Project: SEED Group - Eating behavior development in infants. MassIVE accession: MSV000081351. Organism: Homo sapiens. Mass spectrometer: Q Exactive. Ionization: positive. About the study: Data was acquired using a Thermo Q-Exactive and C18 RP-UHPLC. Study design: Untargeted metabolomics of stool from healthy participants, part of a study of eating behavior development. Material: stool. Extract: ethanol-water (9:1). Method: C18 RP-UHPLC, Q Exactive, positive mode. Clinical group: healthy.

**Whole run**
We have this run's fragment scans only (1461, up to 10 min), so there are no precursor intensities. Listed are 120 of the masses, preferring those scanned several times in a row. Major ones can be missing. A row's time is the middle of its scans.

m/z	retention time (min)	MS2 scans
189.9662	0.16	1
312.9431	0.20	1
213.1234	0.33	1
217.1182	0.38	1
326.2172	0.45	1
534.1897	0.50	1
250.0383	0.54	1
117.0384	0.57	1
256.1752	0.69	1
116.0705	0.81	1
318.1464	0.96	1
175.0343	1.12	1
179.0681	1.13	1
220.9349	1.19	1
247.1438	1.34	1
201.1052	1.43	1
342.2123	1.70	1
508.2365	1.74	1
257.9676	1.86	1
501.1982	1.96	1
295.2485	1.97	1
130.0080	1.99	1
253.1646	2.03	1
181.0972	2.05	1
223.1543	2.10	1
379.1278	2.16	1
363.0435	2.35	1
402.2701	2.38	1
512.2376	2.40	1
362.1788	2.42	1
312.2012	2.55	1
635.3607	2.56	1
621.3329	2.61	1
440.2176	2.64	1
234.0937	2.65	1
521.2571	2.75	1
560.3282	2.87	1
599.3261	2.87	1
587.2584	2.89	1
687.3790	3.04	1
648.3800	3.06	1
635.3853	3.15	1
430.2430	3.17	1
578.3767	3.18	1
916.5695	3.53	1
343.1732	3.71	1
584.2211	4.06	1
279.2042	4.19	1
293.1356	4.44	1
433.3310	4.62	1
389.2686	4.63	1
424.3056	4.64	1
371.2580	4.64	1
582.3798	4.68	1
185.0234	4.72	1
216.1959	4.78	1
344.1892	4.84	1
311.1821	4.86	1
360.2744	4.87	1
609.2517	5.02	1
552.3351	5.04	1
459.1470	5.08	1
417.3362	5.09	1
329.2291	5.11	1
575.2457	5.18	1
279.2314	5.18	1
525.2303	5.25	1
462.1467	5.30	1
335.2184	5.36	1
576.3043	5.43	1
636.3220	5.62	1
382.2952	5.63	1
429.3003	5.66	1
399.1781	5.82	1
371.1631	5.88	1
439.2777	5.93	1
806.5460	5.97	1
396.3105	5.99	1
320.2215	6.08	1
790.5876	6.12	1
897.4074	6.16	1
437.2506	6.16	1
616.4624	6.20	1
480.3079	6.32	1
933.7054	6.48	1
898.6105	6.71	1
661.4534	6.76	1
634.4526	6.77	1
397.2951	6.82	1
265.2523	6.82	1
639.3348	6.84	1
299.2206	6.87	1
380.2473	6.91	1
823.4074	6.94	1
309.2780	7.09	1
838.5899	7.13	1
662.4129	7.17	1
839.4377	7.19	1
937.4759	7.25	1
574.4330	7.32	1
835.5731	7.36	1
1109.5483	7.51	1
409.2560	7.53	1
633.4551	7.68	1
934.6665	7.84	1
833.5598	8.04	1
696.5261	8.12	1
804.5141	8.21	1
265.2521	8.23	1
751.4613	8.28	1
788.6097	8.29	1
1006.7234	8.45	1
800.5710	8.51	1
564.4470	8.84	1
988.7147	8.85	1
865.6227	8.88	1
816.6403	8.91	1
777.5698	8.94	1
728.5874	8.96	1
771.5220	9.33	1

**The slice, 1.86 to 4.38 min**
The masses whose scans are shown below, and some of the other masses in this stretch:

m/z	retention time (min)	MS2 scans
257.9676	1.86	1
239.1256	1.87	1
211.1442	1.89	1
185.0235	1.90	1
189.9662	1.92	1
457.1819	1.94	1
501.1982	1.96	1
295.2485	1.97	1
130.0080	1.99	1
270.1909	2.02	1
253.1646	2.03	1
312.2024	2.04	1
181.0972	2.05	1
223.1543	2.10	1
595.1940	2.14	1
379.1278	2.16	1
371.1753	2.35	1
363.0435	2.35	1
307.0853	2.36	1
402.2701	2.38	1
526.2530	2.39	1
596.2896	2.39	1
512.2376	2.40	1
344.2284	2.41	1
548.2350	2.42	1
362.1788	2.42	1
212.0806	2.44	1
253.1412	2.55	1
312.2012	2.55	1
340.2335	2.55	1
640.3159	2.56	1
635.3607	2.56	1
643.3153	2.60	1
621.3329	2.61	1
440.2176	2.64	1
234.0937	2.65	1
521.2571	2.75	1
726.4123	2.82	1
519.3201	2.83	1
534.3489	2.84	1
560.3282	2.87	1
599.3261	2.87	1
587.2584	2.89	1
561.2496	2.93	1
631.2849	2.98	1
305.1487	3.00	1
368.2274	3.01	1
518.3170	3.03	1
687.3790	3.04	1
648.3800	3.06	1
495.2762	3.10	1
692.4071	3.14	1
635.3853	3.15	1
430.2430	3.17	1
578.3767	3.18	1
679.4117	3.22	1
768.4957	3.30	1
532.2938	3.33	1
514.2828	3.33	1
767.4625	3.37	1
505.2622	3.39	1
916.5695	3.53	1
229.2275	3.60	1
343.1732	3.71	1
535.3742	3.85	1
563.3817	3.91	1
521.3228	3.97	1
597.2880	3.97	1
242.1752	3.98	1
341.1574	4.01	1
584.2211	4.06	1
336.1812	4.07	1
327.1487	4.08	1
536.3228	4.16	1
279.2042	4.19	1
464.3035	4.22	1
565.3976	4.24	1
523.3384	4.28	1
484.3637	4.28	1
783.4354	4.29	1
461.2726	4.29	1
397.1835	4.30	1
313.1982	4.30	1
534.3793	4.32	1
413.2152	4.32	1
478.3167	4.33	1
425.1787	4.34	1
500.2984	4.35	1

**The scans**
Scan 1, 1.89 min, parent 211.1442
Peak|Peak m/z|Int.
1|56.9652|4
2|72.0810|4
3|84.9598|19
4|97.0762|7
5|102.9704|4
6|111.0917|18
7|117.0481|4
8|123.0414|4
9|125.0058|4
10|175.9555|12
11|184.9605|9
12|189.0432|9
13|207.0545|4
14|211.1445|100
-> Ion formula probably C11H19N2O2+.

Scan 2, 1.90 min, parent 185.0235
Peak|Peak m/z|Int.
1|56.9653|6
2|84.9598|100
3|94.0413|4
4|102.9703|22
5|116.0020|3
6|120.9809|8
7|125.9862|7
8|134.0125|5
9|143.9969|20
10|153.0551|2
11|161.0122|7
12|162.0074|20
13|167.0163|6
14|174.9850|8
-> Likely calcium adduct ion: CaC5H9N2O3+. Confidence 0.93.

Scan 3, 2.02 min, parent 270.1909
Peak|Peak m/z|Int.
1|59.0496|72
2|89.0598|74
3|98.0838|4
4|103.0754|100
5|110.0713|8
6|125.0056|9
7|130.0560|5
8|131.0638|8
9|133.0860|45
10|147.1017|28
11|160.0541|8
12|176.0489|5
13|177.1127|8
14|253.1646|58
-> [M+NH4]+ of C11H24O6, probably 2,5,8,11,14-Pentaoxahexadecan-16-ol, COCCOCCOCCOCCOCCO. Confidence 0.90.
Peaks:
  253.1646: C11H25O6+ (NH3 lost)
  177.1127: C8H17O4+
  147.1017: C7H15O3+
  103.0754: C5H11O2+
  89.0598: C4H9O2+
  59.0496: C3H7O+
Ranked candidates for C11H24O6 [M+NH4]+:
  2,5,8,11,14-Pentaoxahexadecan-16-ol, COCCOCCOCCOCCOCCO 0.90
  not listed 0.10

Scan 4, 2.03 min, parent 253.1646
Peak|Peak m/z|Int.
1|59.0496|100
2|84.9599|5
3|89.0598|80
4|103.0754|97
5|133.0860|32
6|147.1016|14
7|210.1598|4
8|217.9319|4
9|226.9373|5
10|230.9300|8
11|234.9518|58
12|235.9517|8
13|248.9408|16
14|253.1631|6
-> Appears at about the same time as scan 3, and the two masses fit one molecule, C11H24O6, as [M+NH4]+ there and [M+H]+ here. The ion is then C11H25O6+.
Peaks:
  253.1631: precursor
  147.1016: C7H15O3+
  103.0754: C5H11O2+
  89.0598: C4H9O2+
  59.0496: C3H7O+

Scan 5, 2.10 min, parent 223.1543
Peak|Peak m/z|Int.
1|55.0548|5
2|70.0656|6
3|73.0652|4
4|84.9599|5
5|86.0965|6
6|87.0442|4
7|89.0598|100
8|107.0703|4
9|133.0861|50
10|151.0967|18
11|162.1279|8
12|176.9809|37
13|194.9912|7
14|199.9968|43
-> Likely formula C10H22O5 ([M+H]+, ion C10H23O5+). Confidence 0.99.
Peaks:
  151.0967: C6H15O4+ (C4H8O lost)
  107.0703: C4H11O3+
  89.0598: C4H9O2+
  87.0442: C4H7O2+
  73.0652: C4H9O+
  55.0548: C4H7+

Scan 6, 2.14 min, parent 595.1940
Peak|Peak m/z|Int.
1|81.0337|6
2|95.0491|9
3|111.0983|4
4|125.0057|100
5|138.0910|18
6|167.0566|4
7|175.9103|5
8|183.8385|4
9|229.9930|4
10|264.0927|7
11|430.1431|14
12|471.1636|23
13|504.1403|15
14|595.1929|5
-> Small ions: 95.0491 C6H7O+, 81.0337 C5H5O+.

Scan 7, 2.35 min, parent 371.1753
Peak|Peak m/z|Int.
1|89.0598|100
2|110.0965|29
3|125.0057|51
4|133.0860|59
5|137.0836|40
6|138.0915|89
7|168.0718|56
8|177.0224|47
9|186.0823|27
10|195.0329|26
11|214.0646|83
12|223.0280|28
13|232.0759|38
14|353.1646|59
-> Losses from the precursor: H2O to 353.1646. Small ions: 138.0915 C8H12NO+, 110.0965 C7H12N+, 89.0598 C4H9O2+.

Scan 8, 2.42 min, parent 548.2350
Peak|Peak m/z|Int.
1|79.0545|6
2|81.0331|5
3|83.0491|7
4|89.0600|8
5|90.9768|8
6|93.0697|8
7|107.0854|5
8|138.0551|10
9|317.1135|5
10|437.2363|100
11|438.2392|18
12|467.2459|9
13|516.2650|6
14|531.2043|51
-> Small ions: 138.0551 C7H8NO2+, 107.0854 C8H11+, 93.0697 C7H9+, 89.0600 C4H9O2+, 83.0491 C5H7O+, 79.0545 C6H7+.

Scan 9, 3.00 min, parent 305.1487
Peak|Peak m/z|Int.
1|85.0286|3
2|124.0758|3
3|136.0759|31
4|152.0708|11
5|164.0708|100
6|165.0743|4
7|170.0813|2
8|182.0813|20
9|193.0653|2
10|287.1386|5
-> The ion is C16H21N2O4+. Confidence 1.00. Class: Pyridines and derivatives.
Peaks:
  287.1386: C16H19N2O3+ (H2O lost)
  182.0813: C9H12NO3+
  164.0708: C9H10NO2+
  152.0708: C8H10NO2+
  136.0759: C8H10NO+

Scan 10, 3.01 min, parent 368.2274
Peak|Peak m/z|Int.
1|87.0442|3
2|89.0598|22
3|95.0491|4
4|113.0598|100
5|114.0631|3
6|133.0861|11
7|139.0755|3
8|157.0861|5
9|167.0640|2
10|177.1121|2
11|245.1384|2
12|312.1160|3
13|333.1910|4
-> The ion is C16H34NO8+. This ion alone may not settle the call. Confidence 0.90.
Peaks:
  333.1910: C16H29O7+ (H2O + NH3 lost)
  157.0861: C8H13O3+
  113.0598: C6H9O2+
  95.0491: C6H7O+
  89.0598: C4H9O2+

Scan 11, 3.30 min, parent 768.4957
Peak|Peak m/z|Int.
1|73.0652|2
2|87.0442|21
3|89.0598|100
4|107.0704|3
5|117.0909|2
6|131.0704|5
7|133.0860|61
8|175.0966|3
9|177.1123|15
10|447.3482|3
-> Likely formula C34H70O17 ([M+NH4]+, ion C34H74NO17+). Confidence 0.90.
Peaks:
  177.1123: C8H17O4+
  131.0704: C6H11O3+
  89.0598: C4H9O2+
  87.0442: C4H7O2+
Ranked candidates for C34H70O17 [M+NH4]+:
  CCC(CO)(COCCOCCOCCOCCOCCOCCOCCO)COCCOCCOCCOCCOCCOCCOCCO (in silico) 0.07
  CCC(COCCOCCOCCOCCO)(COCCOCCOCCOCCOCCO)COCCOCCOCCOCCOCCO (in silico) 0.04
  not listed 0.89

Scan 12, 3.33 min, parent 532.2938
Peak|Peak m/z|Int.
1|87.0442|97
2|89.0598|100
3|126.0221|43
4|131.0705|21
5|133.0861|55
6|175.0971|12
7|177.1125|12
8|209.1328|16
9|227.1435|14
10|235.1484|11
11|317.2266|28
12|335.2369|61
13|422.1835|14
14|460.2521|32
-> Likely formula C26H45NO8S ([M+H]+, ion C26H46NO8S+). Confidence 0.91.
Peaks:
  460.2521: C26H38NO4S+
  422.1835: C18H32NO8S+
  335.2369: C24H31O+
  317.2266: C24H29+
  235.1484: C18H19+
  227.1435: C16H19O+
  209.1328: C16H17+
  177.1125: C8H17O4+
  175.0971: C8H15O4+
  131.0705: C6H11O3+
  126.0221: C2H8NO3S+
  89.0598: C4H9O2+
  87.0442: C4H7O2+

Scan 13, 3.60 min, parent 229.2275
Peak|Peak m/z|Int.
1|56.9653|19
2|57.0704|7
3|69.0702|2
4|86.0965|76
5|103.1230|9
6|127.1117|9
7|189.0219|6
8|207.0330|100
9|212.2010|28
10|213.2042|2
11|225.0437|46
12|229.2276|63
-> Likely formula C13H28N2O ([M+H]+, ion C13H29N2O+).

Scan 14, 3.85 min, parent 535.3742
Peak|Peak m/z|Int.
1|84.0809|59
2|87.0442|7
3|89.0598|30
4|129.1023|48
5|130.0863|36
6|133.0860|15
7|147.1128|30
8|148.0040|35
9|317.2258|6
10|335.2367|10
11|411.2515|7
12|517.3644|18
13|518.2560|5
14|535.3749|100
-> Likely formula C30H50N2O6 ([M+H]+, ion C30H51N2O6+). Confidence 0.86.
Peaks:
  535.3749: precursor
  517.3644: C30H49N2O5+ (H2O lost)
  147.1128: C6H15N2O2+
  130.0863: C6H12NO2+
  129.1023: C6H13N2O+
  87.0442: C4H7O2+
  84.0809: C5H10N+
Ranked candidates for C30H50N2O6 [M+H]+:
  CC(CCC(=O)NC(CCCCN)C(=O)O)C1CCC2C3C(=O)CC4CC(O)CCC4(C)C3CC(O)C12C (in silico) 0.12
  not listed 0.88

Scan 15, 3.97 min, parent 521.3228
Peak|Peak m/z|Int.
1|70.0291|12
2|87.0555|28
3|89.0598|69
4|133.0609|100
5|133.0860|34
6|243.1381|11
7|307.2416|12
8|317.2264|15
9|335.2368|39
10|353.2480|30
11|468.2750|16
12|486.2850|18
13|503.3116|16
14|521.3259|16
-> Likely formula C28H44N2O7 ([M+H]+, ion C28H45N2O7+). Confidence 0.82.
Peaks:
  521.3259: precursor
  503.3116: C28H43N2O6+ (H2O lost)
  486.2850: C28H40NO6+ (H2O + NH3 lost)
  468.2750: C28H38NO5+ (2 H2O + NH3 lost)
  353.2480: C24H33O2+
  307.2416: C23H31+
  243.1381: C16H19O2+
  133.0609: C4H9N2O3+
  87.0555: C3H7N2O+
  70.0291: C3H4NO+
Ranked candidates for C28H44N2O7 [M+H]+:
  CC(CCC(=O)NC(CC(N)=O)C(=O)O)C1CCC2C3C(O)CC4CC(O)CCC4(C)C3CC(=O)C12C (in silico) 0.17
  not listed 0.83

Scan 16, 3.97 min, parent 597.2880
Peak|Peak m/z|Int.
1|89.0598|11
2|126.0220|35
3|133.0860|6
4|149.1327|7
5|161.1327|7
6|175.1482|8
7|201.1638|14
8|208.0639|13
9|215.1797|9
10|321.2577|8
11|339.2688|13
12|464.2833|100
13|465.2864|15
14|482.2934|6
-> Taurochenodeoxycholic acid 3-sulfate, CC(CCC(=O)NCCS(=O)(=O)O)C1CCC2C3C(O)CC4CC(OS(=O)(=O)O)CCC4(C)C3CCC12C or a close isomer (C26H45NO9S2, [M+NH4]+). Confidence 0.90. Class: Steroids and steroid derivatives.
Peaks:
  464.2833: C22H42NO9+
  339.2688: C24H35O+
  215.1797: C16H23+
  208.0639: C7H14NO4S+
  201.1638: C15H21+
  175.1482: C13H19+
  161.1327: C12H17+
  149.1327: C11H17+
  126.0220: C2H8NO3S+
  89.0598: C4H9O2+
Ranked candidates for C26H45NO9S2 [M+NH4]+:
  Taurochenodeoxycholic acid 3-sulfate, CC(CCC(=O)NCCS(=O)(=O)O)C1CCC2C3C(O)CC4CC(OS(=O)(=O)O)CCC4(C)C3CCC12C 0.38
  Taurochenodeoxycholic acid 7-sulfate, CC(CCC(=O)NCCS(=O)(=O)O)C1CCC2C3C(OS(=O)(=O)O)CC4CC(O)CCC4(C)C3CCC12C 0.12
  taurodeoxycholic acid 3-sulfate, CC(CCC(=O)NCCS(=O)(=O)O)C1CCC2C3CCC4CC(OS(=O)(=O)O)CCC4(C)C3CC(O)C12C 0.09
  not listed 0.41

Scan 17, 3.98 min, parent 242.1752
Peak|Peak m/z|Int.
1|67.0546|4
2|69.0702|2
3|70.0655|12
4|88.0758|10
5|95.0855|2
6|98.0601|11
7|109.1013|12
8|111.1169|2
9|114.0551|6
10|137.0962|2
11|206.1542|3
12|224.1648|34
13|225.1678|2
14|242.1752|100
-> The ion is C13H24NO3+. Confidence 1.00.
Peaks:
  242.1752: precursor
  224.1648: C13H22NO2+ (H2O lost)
  206.1542: C13H20NO+ (2 H2O lost)
  137.0962: C9H13O+
  114.0551: C5H8NO2+
  111.1169: C8H15+
  109.1013: C8H13+
  98.0601: C5H8NO+
  95.0855: C7H11+
  88.0758: C4H10NO+
  70.0655: C4H8N+
  69.0702: C5H9+
  67.0546: C5H7+

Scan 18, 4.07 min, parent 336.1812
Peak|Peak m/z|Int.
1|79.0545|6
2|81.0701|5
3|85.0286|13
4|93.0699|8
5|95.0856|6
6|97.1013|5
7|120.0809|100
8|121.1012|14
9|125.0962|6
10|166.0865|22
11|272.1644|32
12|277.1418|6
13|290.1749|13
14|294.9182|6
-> Likely formula C18H25NO5 ([M+H]+, ion C18H26NO5+). Confidence 0.98.
Peaks:
  290.1749: C17H24NO3+ (CH2O2 lost)
  272.1644: C17H22NO2+ (CH2O2 + H2O lost)
  166.0865: C9H12NO2+
  125.0962: C8H13O+
  120.0809: C8H10N+
  97.1013: C7H13+
  95.0856: C7H11+
  93.0699: C7H9+
  85.0286: C4H5O2+
  81.0701: C6H9+
  79.0545: C6H7+
Ranked candidates for C18H25NO5 [M+H]+:
  9-[[(1S)-1-carboxy-2-phenylethyl]amino]-9-oxononanoic acid, O=C(O)CCCCCCCC(=O)NC(Cc1ccccc1)C(=O)O (in silico) 0.19
  not listed 0.81

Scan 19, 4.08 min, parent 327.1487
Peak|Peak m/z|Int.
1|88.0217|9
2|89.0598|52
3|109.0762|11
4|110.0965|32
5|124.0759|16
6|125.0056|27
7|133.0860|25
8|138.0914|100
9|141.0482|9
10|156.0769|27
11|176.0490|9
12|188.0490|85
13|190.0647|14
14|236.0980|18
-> Likely formula C14H22N4O3S ([M+H]+, ion C14H23N4O3S+). Confidence 0.96. Class: Organonitrogen compounds.
Peaks:
  236.0980: C12H16N2OS+•
  190.0647: C6H12N3O2S+
  188.0490: C6H10N3O2S+
  156.0769: C6H10N3O2+
  141.0482: C6H9N2S+
  138.0914: C8H12NO+
  125.0056: C6H5OS+
  124.0759: C7H10NO+
  110.0965: C7H12N+
  109.0762: C6H9N2+
  88.0217: C3H6NS+

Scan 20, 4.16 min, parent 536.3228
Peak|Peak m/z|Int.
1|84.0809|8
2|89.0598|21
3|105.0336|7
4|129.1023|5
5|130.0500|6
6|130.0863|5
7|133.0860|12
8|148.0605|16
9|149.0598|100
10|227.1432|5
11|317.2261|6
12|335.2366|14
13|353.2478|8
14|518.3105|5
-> Likely formula C29H45NO8 ([M+H]+, ion C29H46NO8+). Confidence 0.91. Class: Steroids and steroid derivatives.
Peaks:
  518.3105: C29H44NO7+ (H2O lost)
  353.2478: C24H33O2+
  227.1432: C16H19O+
  149.0598: C9H9O2+
  148.0605: C5H10NO4+
  130.0863: C6H12NO2+
  130.0500: C5H8NO3+
  105.0336: C7H5O+
  84.0809: C5H10N+

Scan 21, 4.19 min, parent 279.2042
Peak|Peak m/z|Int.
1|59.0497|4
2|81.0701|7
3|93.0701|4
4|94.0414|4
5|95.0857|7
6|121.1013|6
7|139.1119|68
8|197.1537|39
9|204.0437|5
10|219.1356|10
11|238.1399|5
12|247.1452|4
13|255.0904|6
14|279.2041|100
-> Likely formula C14H28N2O2 ([M+Na]+, ion C14H28N2NaO2+). This ion alone may not settle the call. Confidence 0.90.
Peaks:
  279.2041: precursor
  219.1356: C12H20NaO2+ (C2H8N2 lost)
  197.1537: C12H21O2+ (C2H7N2Na lost)
  139.1119: C9H15O+
  95.0857: C7H11+
  93.0701: C7H9+
  81.0701: C6H9+
  59.0497: C3H7O+

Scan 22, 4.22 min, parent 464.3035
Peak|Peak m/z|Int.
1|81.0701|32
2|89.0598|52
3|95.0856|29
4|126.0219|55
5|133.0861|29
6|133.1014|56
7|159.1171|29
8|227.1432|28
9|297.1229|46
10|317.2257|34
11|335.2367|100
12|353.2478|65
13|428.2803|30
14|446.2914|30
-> Likely formula C26H41NO6 ([M+H]+, ion C26H42NO6+). Confidence 0.92. Class: Steroids and steroid derivatives.
Peaks:
  446.2914: C26H40NO5+ (H2O lost)
  428.2803: C26H38NO4+ (2 H2O lost)
  353.2478: C24H33O2+
  335.2367: C24H31O+
  317.2257: C24H29+
  227.1432: C16H19O+
  159.1171: C12H15+
  95.0856: C7H11+
  81.0701: C6H9+

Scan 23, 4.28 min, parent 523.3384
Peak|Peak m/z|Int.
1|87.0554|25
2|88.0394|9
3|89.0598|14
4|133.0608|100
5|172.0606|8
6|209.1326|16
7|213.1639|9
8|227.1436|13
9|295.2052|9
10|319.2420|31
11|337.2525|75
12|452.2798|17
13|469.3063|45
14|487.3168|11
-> [M+H]+, C28H46N2O7, CC(CCC(=O)NC(CC(N)=O)C(=O)O)C1CCC2C3C(O)CC4CC(O)CCC4(C)C3CC(O)C12C, Asn-CA [level 2].
Peaks:
  487.3168: C28H43N2O5+ (2 H2O lost)
  469.3063: C28H41N2O4+ (3 H2O lost)
  452.2798: C28H38NO4+
  227.1436: C16H19O+
  213.1639: C16H21+
  209.1326: C16H17+
  172.0606: C7H10NO4+
  133.0608: C4H9N2O3+
  88.0394: C3H6NO2+
  87.0554: C3H7N2O+

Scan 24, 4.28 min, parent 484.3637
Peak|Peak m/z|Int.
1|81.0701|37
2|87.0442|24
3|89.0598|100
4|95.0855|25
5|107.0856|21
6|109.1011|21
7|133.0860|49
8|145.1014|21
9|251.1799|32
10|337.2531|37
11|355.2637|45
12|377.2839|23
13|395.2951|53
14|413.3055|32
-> Likely formula C27H46O6 ([M+NH4]+, ion C27H50NO6+). Confidence 0.96. Class: Steroids and steroid derivatives.
Peaks:
  413.3055: C27H41O3+
  395.2951: C27H39O2+
  355.2637: C24H35O2+
  337.2531: C24H33O+
  251.1799: C19H23+
  145.1014: C11H13+
  109.1011: C8H13+
  107.0856: C8H11+
  95.0855: C7H11+
  87.0442: C4H7O2+
  81.0701: C6H9+

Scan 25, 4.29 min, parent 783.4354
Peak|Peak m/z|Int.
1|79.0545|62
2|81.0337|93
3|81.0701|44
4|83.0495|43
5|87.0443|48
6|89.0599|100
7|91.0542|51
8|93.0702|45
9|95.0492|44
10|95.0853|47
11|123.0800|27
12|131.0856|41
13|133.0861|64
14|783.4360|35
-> Likely formula C35H68O17 ([M+Na]+, ion C35H68NaO17+). This ion alone may not settle the call. Confidence 0.80.
Peaks:
  783.4360: precursor
  131.0856: C10H11+
  123.0800: C8H11O+
  95.0853: C7H11+
  95.0492: C6H7O+
  93.0702: C7H9+
  91.0542: C7H7+
  89.0599: C4H9O2+
  87.0443: C4H7O2+
  83.0495: C5H7O+
  81.0701: C6H9+
  81.0337: C5H5O+
  79.0545: C6H7+

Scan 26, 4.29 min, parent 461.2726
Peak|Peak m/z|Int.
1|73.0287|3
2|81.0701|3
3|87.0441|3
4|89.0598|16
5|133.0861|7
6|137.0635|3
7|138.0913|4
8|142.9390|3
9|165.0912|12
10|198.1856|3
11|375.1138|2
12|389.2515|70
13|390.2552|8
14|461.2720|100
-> Likely formula C21H42O9 ([M+Na]+, ion C21H42NaO9+). This ion alone may not settle the call. Confidence 0.80.
Peaks:
  461.2720: precursor
  389.2515: C18H38NaO7+ (C3H4O2 lost)
  165.0912: C10H13O2+
  89.0598: C4H9O2+
  73.0287: C3H5O2+

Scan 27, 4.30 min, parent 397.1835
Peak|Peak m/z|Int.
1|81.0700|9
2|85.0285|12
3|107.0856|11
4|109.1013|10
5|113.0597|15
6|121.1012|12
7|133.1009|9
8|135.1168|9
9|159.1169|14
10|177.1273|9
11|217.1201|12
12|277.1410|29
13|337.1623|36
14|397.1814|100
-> Likely formula C18H30O8 ([M+Na]+, ion C18H30NaO8+). This scan alone may not settle the call. Confidence 0.92.
Peaks:
  397.1814: precursor
  337.1623: C16H26NaO6+ (C2H4O2 lost)
  277.1410: C14H22NaO4+
  217.1201: C12H18NaO2+
  177.1273: C12H17O+
  159.1169: C12H15+
  135.1168: C10H15+
  113.0597: C6H9O2+
  109.1013: C8H13+
  107.0856: C8H11+
  85.0285: C4H5O2+
  81.0700: C6H9+

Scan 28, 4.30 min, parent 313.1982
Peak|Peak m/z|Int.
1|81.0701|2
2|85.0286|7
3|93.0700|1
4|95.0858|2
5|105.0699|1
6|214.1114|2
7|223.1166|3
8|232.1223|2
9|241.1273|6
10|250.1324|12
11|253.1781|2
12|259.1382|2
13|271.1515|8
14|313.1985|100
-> Ion formula probably C15H30NaO5+. This ion alone may not settle the call. Confidence 0.81.
Peaks:
  313.1985: precursor
  271.1515: C12H24NaO5+ (C3H6 lost)
  253.1781: C13H26NaO3+ (C2H4O2 lost)
  105.0699: C8H9+
  95.0858: C7H11+
  93.0700: C7H9+
  85.0286: C4H5O2+
  81.0701: C6H9+

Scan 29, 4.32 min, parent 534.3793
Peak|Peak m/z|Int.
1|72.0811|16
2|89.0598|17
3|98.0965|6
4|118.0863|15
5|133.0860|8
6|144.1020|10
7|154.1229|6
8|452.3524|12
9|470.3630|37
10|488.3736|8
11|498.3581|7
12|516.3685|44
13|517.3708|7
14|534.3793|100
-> Likely formula C31H51NO6 ([M+H]+, ion C31H52NO6+). Confidence 0.82.
Peaks:
  534.3793: precursor
  516.3685: C31H50NO5+ (H2O lost)
  498.3581: C31H48NO4+ (2 H2O lost)
  488.3736: C30H50NO4+ (CH2O2 lost)
  470.3630: C30H48NO3+ (CH2O2 + H2O lost)
  452.3524: C30H46NO2+
  154.1229: C9H16NO+
  144.1020: C7H14NO2+
  118.0863: C5H12NO2+
  98.0965: C6H12N+
  72.0811: C4H10N+
Ranked candidates for C31H51NO6 [M+H]+:
  CC(C)C(NC(=O)CC=CCC(C)C1CCC2C3C(O)CC4CC(O)CCC4(C)C3CC(O)C12C)C(=O)O (in silico) 0.14
  not listed 0.86

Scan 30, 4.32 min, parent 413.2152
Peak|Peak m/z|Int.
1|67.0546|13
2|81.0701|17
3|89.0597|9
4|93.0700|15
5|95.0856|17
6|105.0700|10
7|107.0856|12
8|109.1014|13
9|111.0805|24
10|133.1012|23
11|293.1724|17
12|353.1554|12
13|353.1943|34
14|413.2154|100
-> Losses from the precursor: C2H4O2 to 353.1943. Small ions: 111.0805 C7H11O+, 109.1014 C8H13+, 107.0856 C8H11+, 105.0700 C8H9+, 95.0856 C7H11+, 93.0700 C7H9+, 89.0597 C4H9O2+, 81.0701 C6H9+, 67.0546 C5H7+.

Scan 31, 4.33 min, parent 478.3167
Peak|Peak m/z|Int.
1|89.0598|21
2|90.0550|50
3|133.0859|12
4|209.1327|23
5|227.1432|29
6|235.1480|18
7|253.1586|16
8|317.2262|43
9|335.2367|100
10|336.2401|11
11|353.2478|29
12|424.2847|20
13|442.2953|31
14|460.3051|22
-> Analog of Ala-aMCA (CC(NC(=O)CCC(C)C1CCC2C3C(O)C(O)C4CC(O)CCC4(C)C3CCC12C)C(=O)O); mass difference -2.0157, -H2. So [M+H]+ of C27H43NO6. Treat the relationship as a lead only.
Peaks:
  460.3051: C27H42NO5+ (H2O lost)
  442.2953: C27H40NO4+ (2 H2O lost)
  424.2847: C27H38NO3+ (3 H2O lost)
  353.2478: C24H33O2+
  335.2367: C24H31O+
  317.2262: C24H29+
  235.1480: C18H19+
  227.1432: C16H19O+
  209.1327: C16H17+
  90.0550: C3H8NO2+

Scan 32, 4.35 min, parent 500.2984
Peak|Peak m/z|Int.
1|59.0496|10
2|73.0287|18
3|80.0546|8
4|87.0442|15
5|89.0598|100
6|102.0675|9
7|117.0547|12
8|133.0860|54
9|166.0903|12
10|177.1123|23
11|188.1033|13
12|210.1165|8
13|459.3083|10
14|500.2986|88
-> Comes out with scan 31, and the two masses fit one molecule, C27H43NO6, as [M+H]+ there and [M+Na]+ here. Without that clue: Small ions: 117.0547 C5H9O3+, 89.0598 C4H9O2+, 87.0442 C4H7O2+, 73.0287 C3H5O2+, 59.0496 C3H7O+.

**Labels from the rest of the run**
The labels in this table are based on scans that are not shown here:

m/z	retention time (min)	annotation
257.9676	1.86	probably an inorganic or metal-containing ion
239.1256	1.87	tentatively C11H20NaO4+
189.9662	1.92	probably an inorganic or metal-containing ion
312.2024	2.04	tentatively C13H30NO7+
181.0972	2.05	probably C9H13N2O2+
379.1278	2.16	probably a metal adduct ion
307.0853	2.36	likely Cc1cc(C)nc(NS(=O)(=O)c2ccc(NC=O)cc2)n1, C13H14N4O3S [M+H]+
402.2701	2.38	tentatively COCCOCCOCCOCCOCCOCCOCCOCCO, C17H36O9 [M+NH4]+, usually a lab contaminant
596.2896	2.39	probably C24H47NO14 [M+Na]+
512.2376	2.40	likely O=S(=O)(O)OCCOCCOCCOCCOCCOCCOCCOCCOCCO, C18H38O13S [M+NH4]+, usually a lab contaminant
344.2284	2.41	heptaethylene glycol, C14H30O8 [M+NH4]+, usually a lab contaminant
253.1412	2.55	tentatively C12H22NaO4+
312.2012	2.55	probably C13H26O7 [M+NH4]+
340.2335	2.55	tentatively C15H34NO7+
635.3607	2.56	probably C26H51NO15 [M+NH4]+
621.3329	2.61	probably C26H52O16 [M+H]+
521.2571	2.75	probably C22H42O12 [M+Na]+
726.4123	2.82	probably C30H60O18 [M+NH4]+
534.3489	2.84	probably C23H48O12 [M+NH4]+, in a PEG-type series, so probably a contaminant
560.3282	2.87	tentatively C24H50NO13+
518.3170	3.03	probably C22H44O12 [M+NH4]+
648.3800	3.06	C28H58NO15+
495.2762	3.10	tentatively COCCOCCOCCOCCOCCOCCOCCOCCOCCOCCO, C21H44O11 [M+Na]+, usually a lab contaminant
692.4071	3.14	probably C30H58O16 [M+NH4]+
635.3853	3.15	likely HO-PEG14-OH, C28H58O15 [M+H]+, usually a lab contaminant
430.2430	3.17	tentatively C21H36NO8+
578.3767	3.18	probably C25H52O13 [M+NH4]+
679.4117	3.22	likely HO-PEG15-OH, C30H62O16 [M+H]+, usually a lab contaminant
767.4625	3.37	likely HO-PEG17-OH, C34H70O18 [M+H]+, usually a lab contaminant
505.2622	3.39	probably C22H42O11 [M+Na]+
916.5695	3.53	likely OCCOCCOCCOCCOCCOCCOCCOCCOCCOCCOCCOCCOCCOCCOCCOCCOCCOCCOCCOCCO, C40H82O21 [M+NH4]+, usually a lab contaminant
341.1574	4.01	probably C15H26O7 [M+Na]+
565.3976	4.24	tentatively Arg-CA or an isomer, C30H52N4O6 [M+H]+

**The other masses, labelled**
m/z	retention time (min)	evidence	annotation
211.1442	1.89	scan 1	tentatively C11H19N2O2+
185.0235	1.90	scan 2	probably a calcium adduct ion
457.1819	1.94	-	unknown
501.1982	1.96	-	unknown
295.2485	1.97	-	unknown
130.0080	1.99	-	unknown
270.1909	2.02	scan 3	likely 2,5,8,11,14-Pentaoxahexadecan-16-ol, C11H24O6 [M+NH4]+, usually a lab contaminant
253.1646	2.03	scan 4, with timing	probably [M+H]+ of the molecule that gives 270.1909 (likely 2,5,8,11,14-Pentaoxahexadecan-16-ol), usually a lab contaminant
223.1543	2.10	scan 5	probably C10H22O5 [M+H]+
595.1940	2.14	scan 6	unknown
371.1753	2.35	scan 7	unknown
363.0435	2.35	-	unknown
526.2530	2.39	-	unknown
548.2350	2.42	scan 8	unknown
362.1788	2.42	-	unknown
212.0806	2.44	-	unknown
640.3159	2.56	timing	probably [M+Na]+ of the molecule that gives 635.3607 (C26H51NO15)
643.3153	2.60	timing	probably [M+Na]+ of the molecule that gives 621.3329 (C26H52O16)
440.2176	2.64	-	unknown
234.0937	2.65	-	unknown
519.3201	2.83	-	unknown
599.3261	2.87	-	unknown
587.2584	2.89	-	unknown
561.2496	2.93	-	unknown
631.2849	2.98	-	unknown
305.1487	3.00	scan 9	C16H21N2O4+
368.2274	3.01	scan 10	probably C16H34NO8+
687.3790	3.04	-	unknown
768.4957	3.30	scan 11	probably C34H70O17 [M+NH4]+, in a PEG-type series, so probably a contaminant
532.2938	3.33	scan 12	probably C26H45NO8S [M+H]+
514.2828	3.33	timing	probably [M+H-H2O]+ of the molecule that gives 532.2938 (C26H45NO8S)
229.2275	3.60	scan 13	probably C13H28N2O [M+H]+
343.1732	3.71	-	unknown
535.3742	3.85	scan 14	probably C30H50N2O6 [M+H]+
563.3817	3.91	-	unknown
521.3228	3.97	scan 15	probably C28H44N2O7 [M+H]+
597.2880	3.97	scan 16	Taurochenodeoxycholic acid 3-sulfate or an isomer, C26H45NO9S2 [M+NH4]+
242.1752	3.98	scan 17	C13H24NO3+
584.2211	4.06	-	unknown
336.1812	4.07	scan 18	probably C18H25NO5 [M+H]+
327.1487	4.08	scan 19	probably C14H22N4O3S [M+H]+
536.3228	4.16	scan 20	probably C29H45NO8 [M+H]+
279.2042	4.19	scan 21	probably C14H28N2O2 [M+Na]+
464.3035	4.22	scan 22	probably C26H41NO6 [M+H]+
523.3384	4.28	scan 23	putatively Asn-CA, C28H46N2O7 [M+H]+
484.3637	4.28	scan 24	probably C27H46O6 [M+NH4]+
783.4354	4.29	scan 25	probably C35H68O17 [M+Na]+
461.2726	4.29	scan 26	probably C21H42O9 [M+Na]+
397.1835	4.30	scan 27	probably C18H30O8 [M+Na]+
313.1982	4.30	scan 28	tentatively C15H30NaO5+
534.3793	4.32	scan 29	probably C31H51NO6 [M+H]+
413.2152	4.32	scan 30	unknown
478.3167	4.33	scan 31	probably C27H43NO6 [M+H]+
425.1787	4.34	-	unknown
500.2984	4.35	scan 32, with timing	probably [M+Na]+ of the molecule that gives 478.3167 (C27H43NO6)

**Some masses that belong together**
- At 2.02 min, 2 masses probably come from one molecule, likely 2,5,8,11,14-Pentaoxahexadecan-16-ol (C11H24O6), usually a lab contaminant: 270.1909 [M+NH4]+ and 253.1646 [M+H]+.
- At 2.56 min, 2 masses probably come from one molecule, C26H51NO15: 635.3607 [M+NH4]+ and 640.3159 [M+Na]+.
- At 2.61 min, 2 masses probably come from one molecule, C26H52O16: 621.3329 [M+H]+ and 643.3153 [M+Na]+.
- At 3.33 min, 2 masses probably come from one molecule, C26H45NO8S: 532.2938 [M+H]+ and 514.2828 [M+H-H2O]+.
- At 4.33 min, 2 masses probably come from one molecule, C27H43NO6: 478.3167 [M+H]+ and 500.2984 [M+Na]+.